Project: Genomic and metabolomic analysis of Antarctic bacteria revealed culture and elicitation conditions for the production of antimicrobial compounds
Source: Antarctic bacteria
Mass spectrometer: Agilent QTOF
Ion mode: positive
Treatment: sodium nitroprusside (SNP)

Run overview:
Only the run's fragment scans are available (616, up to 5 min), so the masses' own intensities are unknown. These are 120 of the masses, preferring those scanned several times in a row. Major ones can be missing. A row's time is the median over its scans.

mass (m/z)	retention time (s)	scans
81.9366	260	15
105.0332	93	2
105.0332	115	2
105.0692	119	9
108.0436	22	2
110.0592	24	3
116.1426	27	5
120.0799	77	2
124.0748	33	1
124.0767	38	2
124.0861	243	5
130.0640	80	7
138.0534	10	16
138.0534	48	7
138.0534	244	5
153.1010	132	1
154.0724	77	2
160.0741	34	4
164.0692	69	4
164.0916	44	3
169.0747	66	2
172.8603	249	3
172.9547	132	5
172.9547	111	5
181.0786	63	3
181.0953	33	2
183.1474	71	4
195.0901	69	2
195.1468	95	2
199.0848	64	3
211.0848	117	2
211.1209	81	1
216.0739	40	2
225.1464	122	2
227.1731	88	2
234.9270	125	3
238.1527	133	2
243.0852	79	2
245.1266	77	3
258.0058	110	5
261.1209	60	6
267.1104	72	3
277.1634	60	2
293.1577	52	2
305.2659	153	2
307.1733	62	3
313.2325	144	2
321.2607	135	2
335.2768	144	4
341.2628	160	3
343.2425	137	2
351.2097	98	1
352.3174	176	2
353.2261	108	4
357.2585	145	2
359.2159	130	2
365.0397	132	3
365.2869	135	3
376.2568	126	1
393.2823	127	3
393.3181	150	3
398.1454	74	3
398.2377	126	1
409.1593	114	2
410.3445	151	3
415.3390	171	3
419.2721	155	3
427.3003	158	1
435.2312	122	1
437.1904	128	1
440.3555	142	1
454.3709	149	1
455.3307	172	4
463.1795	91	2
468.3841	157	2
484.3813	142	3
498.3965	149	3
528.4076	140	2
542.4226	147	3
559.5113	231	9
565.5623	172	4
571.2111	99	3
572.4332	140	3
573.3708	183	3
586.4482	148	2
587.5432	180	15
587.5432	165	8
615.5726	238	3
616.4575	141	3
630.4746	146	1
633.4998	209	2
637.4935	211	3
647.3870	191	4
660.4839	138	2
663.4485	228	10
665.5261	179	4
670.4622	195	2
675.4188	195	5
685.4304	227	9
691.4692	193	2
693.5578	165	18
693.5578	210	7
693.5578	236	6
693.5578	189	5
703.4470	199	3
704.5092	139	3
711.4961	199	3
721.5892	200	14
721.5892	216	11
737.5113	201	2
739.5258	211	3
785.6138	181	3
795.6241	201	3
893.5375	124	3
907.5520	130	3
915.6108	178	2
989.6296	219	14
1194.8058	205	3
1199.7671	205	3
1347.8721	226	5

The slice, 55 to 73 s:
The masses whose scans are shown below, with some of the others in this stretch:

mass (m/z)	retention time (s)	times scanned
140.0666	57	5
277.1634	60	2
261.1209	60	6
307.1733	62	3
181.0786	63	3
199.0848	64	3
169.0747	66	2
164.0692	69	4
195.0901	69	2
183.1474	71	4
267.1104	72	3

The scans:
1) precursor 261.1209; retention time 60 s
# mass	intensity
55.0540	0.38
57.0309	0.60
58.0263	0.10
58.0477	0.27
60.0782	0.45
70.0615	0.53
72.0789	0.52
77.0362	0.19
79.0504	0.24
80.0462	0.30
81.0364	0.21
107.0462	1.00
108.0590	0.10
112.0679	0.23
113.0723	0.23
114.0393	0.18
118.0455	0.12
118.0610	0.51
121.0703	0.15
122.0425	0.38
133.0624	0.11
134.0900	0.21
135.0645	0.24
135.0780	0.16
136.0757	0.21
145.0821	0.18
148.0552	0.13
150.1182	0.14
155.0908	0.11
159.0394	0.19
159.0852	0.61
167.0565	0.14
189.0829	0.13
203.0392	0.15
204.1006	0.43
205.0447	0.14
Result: Composition C14H17N2O3+; not identified further. A better scan would help confirm this. Much of the strong signal is not assigned to this ion.

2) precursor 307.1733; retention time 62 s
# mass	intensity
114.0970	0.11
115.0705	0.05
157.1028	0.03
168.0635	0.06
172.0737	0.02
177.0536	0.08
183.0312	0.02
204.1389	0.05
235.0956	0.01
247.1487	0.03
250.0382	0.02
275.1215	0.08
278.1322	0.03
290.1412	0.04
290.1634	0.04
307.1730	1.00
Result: Tentative composition C15H23N4O3+. A better scan would help confirm this.

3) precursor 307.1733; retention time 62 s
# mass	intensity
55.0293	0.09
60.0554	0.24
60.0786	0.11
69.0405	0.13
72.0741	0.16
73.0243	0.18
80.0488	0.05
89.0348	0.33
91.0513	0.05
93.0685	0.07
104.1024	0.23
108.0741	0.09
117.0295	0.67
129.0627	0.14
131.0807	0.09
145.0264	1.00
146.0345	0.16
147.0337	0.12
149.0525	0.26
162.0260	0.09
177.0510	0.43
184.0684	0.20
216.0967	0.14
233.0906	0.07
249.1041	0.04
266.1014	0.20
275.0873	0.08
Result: C15H23N4O3+; most likely C15H22N4O3 as [M+H]+. No structure assigned. A better scan would help confirm this. Estimated probability 0.76.
Assigned peaks:
55.0293 C2H3N2+
80.0488 C5H6N+
89.0348 C2H5N2O2+
91.0513 C2H7N2O2+
93.0685 C7H9+
117.0295 C3H5N2O3+
131.0807 C5H11N2O2+
146.0345 C7H4N3O+
233.0906 C12H13N2O3+ (loss of C3H10N2)
Structure candidates for C15H22N4O3 [M+H]+, most likely first:
Feruloyl agmatine, COc1cc(C=CC(=O)NCCCCNC(=N)N)ccc1O 31%
none of these 69%

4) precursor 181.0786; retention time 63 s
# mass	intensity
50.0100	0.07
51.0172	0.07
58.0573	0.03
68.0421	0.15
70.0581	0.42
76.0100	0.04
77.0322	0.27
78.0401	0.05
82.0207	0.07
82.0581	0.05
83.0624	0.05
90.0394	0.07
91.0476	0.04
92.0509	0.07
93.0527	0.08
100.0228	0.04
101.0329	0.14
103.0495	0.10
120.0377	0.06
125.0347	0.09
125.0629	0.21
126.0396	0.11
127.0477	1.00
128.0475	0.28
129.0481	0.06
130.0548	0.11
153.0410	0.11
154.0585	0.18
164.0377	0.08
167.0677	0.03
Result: Losses from the precursor: 3 H2O to 127.0477. Fragments with one fitting formula: 93.0527 C3H9O3+.

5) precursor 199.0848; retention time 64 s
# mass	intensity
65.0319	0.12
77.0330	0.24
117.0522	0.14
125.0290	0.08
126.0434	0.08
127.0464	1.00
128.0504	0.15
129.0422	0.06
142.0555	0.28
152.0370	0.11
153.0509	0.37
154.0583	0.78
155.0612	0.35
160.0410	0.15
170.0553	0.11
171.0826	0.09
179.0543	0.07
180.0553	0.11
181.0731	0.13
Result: Tentative composition C12H11N2O+. This ion alone may not settle the call. Much of the strong signal is not assigned to this ion.

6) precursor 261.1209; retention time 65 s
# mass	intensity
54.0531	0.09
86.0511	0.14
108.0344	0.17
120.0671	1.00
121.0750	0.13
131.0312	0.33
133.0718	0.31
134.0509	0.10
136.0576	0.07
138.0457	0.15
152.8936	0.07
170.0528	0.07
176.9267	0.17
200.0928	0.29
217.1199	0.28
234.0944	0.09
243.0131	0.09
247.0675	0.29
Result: C14H17N2O3+; most likely C14H16N2O3 as [M+H]+. No structure assigned. Estimated probability 0.75. Class: Carboxylic acids and derivatives. A better scan would help confirm this.
Assigned peaks:
121.0750 C7H9N2+

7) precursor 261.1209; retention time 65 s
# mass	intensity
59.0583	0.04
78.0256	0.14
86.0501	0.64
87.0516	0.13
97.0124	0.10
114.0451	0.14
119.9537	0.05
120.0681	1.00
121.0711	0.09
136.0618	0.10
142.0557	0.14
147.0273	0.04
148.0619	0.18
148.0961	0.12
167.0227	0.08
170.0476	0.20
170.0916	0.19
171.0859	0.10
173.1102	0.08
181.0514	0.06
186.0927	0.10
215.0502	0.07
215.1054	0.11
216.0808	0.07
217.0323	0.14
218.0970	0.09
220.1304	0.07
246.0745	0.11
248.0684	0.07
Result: Composition C14H17N2O3+; not identified further. A better scan would help confirm this. Estimated probability 0.92.

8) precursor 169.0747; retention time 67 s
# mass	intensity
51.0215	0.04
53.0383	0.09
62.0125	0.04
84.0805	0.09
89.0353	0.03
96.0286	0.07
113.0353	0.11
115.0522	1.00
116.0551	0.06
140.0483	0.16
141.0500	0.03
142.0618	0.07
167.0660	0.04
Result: Composition C11H9N2+; not identified further. A better scan would help confirm this. Much of the strong signal is not assigned to this ion.

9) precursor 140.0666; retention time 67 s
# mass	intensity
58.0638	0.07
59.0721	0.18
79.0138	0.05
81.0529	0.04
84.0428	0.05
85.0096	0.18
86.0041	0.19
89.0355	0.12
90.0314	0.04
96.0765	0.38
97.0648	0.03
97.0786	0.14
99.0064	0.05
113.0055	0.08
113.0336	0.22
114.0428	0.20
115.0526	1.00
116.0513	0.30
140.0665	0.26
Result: Tentative composition C5H11NNaO2+. A better scan would help confirm this. Much of the strong signal is not assigned to this ion.

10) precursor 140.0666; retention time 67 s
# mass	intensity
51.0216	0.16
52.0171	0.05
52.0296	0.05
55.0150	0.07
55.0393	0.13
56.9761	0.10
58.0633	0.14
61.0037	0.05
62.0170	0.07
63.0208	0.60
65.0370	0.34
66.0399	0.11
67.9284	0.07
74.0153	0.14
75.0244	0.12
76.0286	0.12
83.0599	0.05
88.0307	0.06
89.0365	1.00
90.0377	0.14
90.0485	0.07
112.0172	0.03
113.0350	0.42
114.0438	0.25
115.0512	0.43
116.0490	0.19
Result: Tentative composition C5H11NNaO2+. A better scan would help confirm this.

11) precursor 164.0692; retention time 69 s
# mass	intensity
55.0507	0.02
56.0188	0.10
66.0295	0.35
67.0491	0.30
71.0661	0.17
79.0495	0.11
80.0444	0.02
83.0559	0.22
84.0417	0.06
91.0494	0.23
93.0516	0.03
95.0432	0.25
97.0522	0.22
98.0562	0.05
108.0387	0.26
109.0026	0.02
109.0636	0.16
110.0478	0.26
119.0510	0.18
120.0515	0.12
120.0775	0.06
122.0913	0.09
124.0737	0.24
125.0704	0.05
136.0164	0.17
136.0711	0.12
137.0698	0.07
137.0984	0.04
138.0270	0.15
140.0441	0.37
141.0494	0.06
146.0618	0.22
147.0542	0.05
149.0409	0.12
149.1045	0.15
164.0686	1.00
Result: Composition C9H10NO2+; not identified further. A better scan would help confirm this. Much of the strong signal is not assigned to this ion.

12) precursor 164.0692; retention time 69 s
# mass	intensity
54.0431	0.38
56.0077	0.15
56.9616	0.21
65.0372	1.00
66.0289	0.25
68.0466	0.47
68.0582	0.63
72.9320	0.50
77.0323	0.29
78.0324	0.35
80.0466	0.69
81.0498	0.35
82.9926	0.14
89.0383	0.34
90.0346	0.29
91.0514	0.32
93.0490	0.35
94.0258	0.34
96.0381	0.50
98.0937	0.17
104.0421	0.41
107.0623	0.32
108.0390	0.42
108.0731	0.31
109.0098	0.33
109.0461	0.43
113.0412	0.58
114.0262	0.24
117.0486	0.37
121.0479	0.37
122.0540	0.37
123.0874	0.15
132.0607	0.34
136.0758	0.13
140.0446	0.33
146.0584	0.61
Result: Tentative composition C9H10NO2+. A better scan would help confirm this. Much of the strong signal is not assigned to this ion.

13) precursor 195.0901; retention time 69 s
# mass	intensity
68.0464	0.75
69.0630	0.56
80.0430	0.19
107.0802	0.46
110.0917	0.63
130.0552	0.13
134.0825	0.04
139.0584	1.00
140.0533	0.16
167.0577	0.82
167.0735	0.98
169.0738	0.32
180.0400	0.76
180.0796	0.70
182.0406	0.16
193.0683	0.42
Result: Losses from the precursor: C2H4 to 167.0577. Fragments with one fitting formula: 107.0802 C3H11N2O2+.

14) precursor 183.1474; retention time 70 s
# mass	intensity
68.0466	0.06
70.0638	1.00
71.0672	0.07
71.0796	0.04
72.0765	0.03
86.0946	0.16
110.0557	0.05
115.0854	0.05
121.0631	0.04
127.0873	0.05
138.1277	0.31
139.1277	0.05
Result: C10H19N2O+; most likely C10H18N2O as [M+H]+. No structure assigned. Estimated probability 0.89. Class: Carboxylic acids and derivatives. A better scan would help confirm this.
Assigned peaks:
70.0638 C4H8N+
86.0946 C5H12N+ (loss of C5H7NO)
115.0854 C5H11N2O+ (loss of C5H8)
127.0873 C6H11N2O+ (loss of C4H8)
138.1277 C9H16N+ (loss of CH3NO)

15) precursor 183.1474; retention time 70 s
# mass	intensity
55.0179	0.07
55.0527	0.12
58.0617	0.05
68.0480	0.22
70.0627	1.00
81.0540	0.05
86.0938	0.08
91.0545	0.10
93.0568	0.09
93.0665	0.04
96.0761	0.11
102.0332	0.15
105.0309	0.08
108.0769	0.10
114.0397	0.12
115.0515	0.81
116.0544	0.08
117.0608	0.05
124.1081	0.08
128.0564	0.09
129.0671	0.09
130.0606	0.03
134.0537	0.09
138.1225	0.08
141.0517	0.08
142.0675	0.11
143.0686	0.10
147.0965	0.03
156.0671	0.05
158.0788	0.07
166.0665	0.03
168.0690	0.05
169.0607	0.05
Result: Tentative composition C10H19N2O+. A better scan would help confirm this. Much of the strong signal is not assigned to this ion.

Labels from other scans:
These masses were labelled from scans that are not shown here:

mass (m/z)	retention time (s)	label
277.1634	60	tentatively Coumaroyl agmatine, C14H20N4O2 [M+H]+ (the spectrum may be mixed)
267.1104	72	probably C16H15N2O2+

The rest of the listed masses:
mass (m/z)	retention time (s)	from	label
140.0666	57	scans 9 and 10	tentatively C5H11NNaO2+ (the spectrum may be mixed)
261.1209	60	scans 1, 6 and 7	probably C14H16N2O3 [M+H]+
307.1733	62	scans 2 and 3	probably C15H22N4O3 [M+H]+
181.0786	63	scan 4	not assigned
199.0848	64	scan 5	tentatively C12H11N2O+ (the spectrum may be mixed)
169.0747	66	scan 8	probably C11H9N2+ (the spectrum may be mixed)
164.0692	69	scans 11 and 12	probably C9H10NO2+ (the spectrum may be mixed)
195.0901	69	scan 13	not assigned
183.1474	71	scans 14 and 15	probably C10H18N2O [M+H]+